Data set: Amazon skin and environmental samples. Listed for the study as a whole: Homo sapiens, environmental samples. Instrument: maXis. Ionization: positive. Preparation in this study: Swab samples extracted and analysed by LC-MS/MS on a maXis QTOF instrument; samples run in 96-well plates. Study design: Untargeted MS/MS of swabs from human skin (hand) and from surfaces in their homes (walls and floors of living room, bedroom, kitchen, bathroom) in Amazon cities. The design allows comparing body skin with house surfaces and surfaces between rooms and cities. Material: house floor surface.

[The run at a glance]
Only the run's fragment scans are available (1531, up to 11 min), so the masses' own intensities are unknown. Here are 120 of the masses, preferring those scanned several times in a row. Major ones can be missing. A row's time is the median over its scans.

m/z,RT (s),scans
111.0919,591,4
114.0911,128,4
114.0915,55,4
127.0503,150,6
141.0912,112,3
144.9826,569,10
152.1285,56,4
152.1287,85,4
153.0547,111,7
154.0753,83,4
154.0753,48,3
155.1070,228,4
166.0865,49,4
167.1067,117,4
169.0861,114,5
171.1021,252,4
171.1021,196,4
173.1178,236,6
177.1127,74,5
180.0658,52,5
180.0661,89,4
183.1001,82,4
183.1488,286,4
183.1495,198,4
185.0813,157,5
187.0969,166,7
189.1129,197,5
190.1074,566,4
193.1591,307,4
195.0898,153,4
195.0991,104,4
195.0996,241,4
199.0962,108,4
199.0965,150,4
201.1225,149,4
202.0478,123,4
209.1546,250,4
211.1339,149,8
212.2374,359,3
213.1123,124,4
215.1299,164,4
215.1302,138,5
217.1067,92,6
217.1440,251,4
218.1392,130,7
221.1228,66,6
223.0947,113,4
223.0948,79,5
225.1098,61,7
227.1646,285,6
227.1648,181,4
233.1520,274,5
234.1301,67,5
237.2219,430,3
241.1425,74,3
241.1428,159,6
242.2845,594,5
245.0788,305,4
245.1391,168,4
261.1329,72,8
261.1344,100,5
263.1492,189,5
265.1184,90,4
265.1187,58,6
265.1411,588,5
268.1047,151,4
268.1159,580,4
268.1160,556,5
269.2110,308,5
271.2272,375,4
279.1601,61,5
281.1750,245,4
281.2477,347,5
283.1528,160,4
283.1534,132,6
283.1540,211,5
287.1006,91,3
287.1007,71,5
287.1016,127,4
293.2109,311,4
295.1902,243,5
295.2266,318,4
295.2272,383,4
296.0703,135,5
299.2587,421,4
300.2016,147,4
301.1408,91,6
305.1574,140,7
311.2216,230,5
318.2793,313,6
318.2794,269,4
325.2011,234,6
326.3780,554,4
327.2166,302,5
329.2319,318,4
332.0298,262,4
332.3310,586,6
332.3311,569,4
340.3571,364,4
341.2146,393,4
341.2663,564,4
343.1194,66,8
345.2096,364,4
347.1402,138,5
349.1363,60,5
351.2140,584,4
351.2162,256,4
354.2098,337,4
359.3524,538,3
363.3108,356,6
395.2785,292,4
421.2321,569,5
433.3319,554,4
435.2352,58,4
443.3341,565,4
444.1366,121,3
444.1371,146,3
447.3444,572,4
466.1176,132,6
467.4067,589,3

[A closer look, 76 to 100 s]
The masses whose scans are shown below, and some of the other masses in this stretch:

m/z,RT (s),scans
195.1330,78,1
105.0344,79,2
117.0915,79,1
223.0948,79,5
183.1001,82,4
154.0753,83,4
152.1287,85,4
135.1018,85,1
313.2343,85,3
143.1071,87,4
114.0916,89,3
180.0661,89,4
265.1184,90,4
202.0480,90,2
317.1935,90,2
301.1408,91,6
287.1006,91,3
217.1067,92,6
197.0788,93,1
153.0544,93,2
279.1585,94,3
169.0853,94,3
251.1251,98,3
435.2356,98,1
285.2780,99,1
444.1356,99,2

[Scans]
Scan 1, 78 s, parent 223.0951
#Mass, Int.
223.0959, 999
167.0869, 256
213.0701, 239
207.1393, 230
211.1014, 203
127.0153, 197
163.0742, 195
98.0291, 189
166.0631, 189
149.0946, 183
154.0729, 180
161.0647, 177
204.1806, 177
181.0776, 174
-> Precursor loses C2H4O2 to 163.0742, C2H2O3 to 149.0946.

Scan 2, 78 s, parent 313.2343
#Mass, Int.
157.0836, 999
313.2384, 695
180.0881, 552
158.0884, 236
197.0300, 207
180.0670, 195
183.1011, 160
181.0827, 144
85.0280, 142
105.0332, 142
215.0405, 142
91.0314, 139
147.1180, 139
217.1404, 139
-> Low-mass fragments fit 85.0280 C4H5O2+.

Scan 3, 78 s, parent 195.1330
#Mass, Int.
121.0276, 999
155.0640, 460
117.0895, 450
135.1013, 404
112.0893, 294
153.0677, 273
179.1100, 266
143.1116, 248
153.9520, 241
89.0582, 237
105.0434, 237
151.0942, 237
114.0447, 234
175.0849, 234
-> Low-mass fragments fit 135.1013 C6H15O3+.

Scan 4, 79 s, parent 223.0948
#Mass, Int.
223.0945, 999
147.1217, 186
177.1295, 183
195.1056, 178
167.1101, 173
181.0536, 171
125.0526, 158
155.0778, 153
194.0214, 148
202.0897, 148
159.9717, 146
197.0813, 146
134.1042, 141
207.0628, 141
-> Ion formula probably C10H16NaO4+. A better scan would help confirm this. Some main peaks are unassigned, so the spectrum may be mixed.

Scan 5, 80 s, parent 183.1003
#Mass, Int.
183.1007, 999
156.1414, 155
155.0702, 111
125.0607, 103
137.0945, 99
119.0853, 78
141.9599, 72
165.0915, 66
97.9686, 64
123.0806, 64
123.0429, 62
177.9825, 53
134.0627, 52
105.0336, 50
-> Precursor loses CH2O2 to 137.0945. Low-mass fragments fit 125.0607 C7H9O2+, 119.0853 C9H11+.

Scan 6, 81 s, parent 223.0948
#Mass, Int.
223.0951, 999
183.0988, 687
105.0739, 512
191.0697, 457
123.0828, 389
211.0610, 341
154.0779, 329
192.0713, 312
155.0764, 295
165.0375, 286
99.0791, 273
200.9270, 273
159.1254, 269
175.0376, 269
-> Ion formula probably C10H16NaO4+. A better scan would help confirm this. Some main peaks are unassigned, so the spectrum may be mixed.

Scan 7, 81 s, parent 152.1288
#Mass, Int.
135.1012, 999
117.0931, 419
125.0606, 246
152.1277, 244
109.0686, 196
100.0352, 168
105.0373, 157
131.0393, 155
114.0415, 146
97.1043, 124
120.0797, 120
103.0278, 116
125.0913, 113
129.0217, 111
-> Ion formula probably C6H18NO3+. A better scan would help confirm this.

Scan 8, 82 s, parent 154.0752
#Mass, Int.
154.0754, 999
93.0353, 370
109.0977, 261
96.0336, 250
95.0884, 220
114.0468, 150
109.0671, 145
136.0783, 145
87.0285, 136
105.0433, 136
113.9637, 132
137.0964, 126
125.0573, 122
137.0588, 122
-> No annotation.

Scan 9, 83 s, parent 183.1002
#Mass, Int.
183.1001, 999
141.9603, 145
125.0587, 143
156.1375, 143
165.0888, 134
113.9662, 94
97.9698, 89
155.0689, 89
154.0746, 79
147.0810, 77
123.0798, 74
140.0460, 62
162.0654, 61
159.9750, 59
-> Ion formula probably C6H11N6O+. A better scan would help confirm this.

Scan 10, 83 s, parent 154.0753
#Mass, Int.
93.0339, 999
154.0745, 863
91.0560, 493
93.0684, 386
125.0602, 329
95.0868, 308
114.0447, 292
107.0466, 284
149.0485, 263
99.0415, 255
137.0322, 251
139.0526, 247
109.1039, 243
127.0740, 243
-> Low-mass fragments fit 125.0602 C7H9O2+, 93.0339 C6H5O+.

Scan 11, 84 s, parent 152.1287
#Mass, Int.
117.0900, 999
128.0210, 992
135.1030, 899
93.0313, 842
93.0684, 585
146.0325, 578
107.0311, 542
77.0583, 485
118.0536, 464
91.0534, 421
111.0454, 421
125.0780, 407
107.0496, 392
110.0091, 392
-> Ion formula probably C6H18NO3+. Some main peaks are unassigned, so the spectrum may be mixed.

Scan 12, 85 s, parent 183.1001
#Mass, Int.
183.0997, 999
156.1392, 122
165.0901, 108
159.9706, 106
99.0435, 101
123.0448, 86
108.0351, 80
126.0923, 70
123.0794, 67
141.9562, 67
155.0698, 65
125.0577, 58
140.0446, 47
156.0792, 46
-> Ion formula probably C8H16NaO3+.

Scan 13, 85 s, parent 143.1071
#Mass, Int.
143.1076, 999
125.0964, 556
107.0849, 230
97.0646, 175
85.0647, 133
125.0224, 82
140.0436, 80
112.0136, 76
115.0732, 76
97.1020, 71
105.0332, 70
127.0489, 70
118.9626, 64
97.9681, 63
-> C8H15O2+; most likely C8H14O2 as [M+H]+. No structure assigned. Likely class: Lactones.
Ranked candidates for C8H14O2 [M+H]+:
  CCCC1CCCC(=O)O1: 29%
  4,6-dimethyloxepan-2-one, CC1COC(=O)CC(C)C1: 15%
  7-ethyloxepan-2-one, CCC1CCCCC(=O)O1: 8%
  gamma-Octanolactone, CCCCC1CCC(=O)O1: 4%
  none of these: 44%
Assigned peaks:
  85.0647: C5H9O+ (C3H6O lost)
  97.0646: C6H9O+ (C2H6O lost)
  97.1020: C7H13+ (CH2O2 lost)
  107.0849: C8H11+ (2 H2O lost)
  125.0964: C8H13O+ (H2O lost)
  143.1076: C8H15O2+ (precursor)

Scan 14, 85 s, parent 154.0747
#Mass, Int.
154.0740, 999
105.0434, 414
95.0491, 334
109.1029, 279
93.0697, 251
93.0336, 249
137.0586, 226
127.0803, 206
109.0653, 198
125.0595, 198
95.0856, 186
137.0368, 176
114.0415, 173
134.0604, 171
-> Low-mass fragments fit 109.0653 C7H9O+, 93.0697 C7H9+.

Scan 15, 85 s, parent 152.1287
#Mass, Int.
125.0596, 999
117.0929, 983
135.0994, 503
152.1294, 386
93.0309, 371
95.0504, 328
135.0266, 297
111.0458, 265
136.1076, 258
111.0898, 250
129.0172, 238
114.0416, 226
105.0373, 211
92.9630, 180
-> Ion formula probably C6H18NO3+. A better scan would help confirm this. Some main peaks are unassigned, so the spectrum may be mixed.

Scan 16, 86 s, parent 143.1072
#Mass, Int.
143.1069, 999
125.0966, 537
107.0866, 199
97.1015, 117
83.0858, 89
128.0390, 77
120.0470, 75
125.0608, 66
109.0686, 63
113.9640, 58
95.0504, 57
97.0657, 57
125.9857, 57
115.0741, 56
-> Ion formula C8H15O2+; adduct and structure open.
Ranked candidates for C8H14O2 [M+H]+:
  CCCC1CCCC(=O)O1: 23%
  6,7-dimethyloxepan-2-one, CC1CCCC(=O)OC1C: 12%
  gamma-Octanolactone, CCCCC1CCC(=O)O1: 12%
  none of these: 53%
Assigned peaks:
  83.0858: C6H11+ (C2H4O2 lost)
  97.0657: C6H9O+ (C2H6O lost)
  97.1015: C7H13+ (CH2O2 lost)
  107.0866: C8H11+ (2 H2O lost)
  125.0966: C8H13O+ (H2O lost)
  143.1069: C8H15O2+ (precursor)

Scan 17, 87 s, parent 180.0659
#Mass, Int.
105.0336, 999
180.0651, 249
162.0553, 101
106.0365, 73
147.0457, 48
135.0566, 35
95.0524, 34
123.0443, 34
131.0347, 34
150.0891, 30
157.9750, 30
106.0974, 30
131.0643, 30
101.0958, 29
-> [M+H]+ of C9H9NO3, probably Hippuric acid, O=C(O)CNC(=O)c1ccccc1. Likely class: Benzene and substituted derivatives. A better scan would help confirm this.
Ranked candidates for C9H9NO3 [M+H]+:
  Hippuric acid, O=C(O)CNC(=O)c1ccccc1: 87%
  none of these: 13%
Assigned peaks:
  105.0336: C7H5O+ benzoyl
  162.0553: C9H8NO2+ (H2O lost)
  180.0651: C9H10NO3+ (precursor)

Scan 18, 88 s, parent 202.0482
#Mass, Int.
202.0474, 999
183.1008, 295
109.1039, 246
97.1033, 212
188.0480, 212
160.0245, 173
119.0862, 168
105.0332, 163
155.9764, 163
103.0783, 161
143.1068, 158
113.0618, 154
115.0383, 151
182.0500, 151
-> Elutes with scan 17, and together they fit one molecule, C9H9NO3, as [M+H]+ there and [M+Na]+ here. So this ion is probably C9H9NNaO3+.

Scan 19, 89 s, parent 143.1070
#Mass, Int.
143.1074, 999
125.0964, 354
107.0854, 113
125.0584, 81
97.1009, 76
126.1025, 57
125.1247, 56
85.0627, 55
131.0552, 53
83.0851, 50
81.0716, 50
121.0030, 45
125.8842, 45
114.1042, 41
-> [M+H]+ of C8H14O2; a weak lead is gamma-Octanolactone, CCCCC1CCC(=O)O1 or something close to it. Likely class: Lactones.
Ranked candidates for C8H14O2 [M+H]+:
  gamma-Octanolactone, CCCCC1CCC(=O)O1: 24%
  CCCC1CCCC(=O)O1: 16%
  4-butyl-2-methylidene-1,3-dioxolane, C=C1OCC(CCCC)O1: 10%
  none of these: 50%
Assigned peaks:
  83.0851: C6H11+ (C2H4O2 lost)
  97.1009: C7H13+ (CH2O2 lost)
  107.0854: C8H11+ (2 H2O lost)
  125.0964: C8H13O+ (H2O lost)
  143.1074: C8H15O2+ (precursor)

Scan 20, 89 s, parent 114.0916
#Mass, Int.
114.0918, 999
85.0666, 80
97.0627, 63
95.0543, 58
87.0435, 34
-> Ion formula C6H12NO+; adduct and structure open.

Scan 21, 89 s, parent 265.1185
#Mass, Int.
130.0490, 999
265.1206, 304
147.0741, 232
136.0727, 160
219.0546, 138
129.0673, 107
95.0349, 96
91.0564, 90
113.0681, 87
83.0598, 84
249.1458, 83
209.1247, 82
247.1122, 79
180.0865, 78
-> Tentatively Phenylacetylglutamine, NC(=O)CCC(NC(=O)Cc1ccccc1)C(=O)O (C13H16N2O4, [M+H]+). Likely class: Carboxylic acids and derivatives.
Ranked candidates for C13H16N2O4 [M+H]+:
  Phenylacetylglutamine, NC(=O)CCC(NC(=O)Cc1ccccc1)C(=O)O: 56%
  none of these: 44%
Assigned peaks:
  83.0598: C4H7N2+
  95.0349: C2H7O4+
  130.0490: C5H8NO3+
  265.1206: C13H17N2O4+ (precursor)

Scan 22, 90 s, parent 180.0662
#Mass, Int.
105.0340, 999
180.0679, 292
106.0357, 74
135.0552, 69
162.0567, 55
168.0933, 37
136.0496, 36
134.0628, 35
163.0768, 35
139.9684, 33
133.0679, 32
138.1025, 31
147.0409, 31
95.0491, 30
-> Ion formula probably C9H10NO3+. A better scan would help confirm this.
Assigned peaks:
  105.0340: C7H5O+ (C2H5NO2 lost)

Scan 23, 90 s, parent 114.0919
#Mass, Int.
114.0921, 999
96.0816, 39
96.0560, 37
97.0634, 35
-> C6H12NO+; most likely C6H11NO as [M+H]+. No structure assigned.
Assigned peaks:
  96.0816: C6H10N+ (H2O lost)
  114.0921: C6H12NO+ (precursor)

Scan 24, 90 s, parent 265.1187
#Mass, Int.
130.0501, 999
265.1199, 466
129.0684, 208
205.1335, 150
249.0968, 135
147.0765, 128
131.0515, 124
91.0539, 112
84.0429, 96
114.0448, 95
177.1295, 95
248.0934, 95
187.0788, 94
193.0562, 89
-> Tentatively Phenylacetylglutamine, NC(=O)CCC(NC(=O)Cc1ccccc1)C(=O)O (C13H16N2O4, [M+H]+). Likely class: Carboxylic acids and derivatives.
Ranked candidates for C13H16N2O4 [M+H]+:
  Phenylacetylglutamine, NC(=O)CCC(NC(=O)Cc1ccccc1)C(=O)O: 56%
  none of these: 44%
Assigned peaks:
  91.0539: C7H7+
  130.0501: C5H8NO3+
  147.0765: C5H11N2O3+
  248.0934: C13H14NO4+ (NH3 lost)
  265.1199: C13H17N2O4+ (precursor)

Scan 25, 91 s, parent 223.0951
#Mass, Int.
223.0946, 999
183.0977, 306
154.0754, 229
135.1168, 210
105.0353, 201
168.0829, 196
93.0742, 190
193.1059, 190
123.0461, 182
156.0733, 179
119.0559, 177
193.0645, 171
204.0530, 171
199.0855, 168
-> Ion formula probably C10H16NaO4+. A better scan would help confirm this. Some main peaks are unassigned, so the spectrum may be mixed.

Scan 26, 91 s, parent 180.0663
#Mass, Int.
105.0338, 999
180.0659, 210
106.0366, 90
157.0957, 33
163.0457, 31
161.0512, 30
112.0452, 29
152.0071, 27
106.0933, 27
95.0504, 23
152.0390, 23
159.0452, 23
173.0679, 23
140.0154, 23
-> Ion formula probably C9H10NO3+. A better scan would help confirm this.
Assigned peaks:
  105.0338: C7H5O+ (C2H5NO2 lost)
  180.0659: C9H10NO3+ (precursor)

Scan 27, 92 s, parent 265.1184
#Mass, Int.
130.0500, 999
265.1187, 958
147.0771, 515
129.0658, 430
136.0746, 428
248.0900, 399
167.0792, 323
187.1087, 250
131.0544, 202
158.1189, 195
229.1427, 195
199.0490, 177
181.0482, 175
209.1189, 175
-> Ion formula C13H17N2O4+; adduct and structure open. A better scan would help confirm this.

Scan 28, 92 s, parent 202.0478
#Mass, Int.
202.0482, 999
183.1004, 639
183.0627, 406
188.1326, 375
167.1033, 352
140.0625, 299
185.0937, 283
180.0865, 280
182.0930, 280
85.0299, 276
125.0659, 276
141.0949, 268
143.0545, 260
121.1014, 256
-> Appears at about the same time as scan 17, and together they fit one molecule, C9H9NO3, as [M+H]+ there and [M+Na]+ here. So this ion is probably C9H9NNaO3+.

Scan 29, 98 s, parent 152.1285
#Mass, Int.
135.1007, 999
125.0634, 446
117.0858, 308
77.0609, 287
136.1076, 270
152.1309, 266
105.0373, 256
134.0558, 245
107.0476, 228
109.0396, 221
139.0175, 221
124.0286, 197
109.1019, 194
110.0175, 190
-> Ion formula probably C6H18NO3+. Some main peaks are unassigned, so the spectrum may be mixed.

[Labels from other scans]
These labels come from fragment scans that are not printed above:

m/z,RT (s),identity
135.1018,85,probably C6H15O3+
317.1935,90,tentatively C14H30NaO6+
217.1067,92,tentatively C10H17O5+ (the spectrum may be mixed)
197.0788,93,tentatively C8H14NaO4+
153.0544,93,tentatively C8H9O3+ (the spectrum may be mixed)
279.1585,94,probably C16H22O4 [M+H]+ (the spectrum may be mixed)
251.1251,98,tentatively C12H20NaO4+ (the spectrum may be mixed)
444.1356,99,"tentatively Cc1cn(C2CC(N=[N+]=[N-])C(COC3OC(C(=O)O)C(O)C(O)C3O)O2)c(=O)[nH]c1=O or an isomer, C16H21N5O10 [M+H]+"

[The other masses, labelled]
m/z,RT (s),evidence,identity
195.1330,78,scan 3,unassigned
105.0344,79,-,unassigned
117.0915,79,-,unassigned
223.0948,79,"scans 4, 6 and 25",tentatively C10H16NaO4+ (the spectrum may be mixed)
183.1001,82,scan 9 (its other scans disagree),tentatively C6H11N6O+
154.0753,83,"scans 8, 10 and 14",unassigned
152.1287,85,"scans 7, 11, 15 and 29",tentatively C6H18NO3+
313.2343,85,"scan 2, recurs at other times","unassigned (perhaps background, or a peak's tail)"
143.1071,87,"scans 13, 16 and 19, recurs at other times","tentatively gamma-Octanolactone or an isomer, C8H14O2 [M+H]+ (perhaps background, or a peak's tail)"
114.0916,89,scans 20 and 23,probably C6H11NO [M+H]+
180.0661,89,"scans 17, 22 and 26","likely Hippuric acid, C9H9NO3 [M+H]+"
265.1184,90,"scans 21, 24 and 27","tentatively Phenylacetylglutamine, C13H16N2O4 [M+H]+"
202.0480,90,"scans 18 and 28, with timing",probably [M+Na]+ of the molecule that gives 180.0661 (likely Hippuric acid)
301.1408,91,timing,probably [M+Na]+ of the molecule that gives 279.1585 (C16H22O4)
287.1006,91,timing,probably [M+Na]+ of the molecule that gives 265.1184 (tentatively Phenylacetylglutamine)
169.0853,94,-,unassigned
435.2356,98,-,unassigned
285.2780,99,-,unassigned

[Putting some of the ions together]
- At 89 s, 2 masses probably come from one molecule, likely Hippuric acid (C9H9NO3): 180.0661 [M+H]+ and 202.0480 [M+Na]+.
- At 90 s, 2 masses probably come from one molecule, tentatively Phenylacetylglutamine (C13H16N2O4): 265.1184 [M+H]+ and 287.1006 [M+Na]+.
- At 94 s, 2 masses probably come from one molecule, C16H22O4: 279.1585 [M+H]+ and 301.1408 [M+Na]+.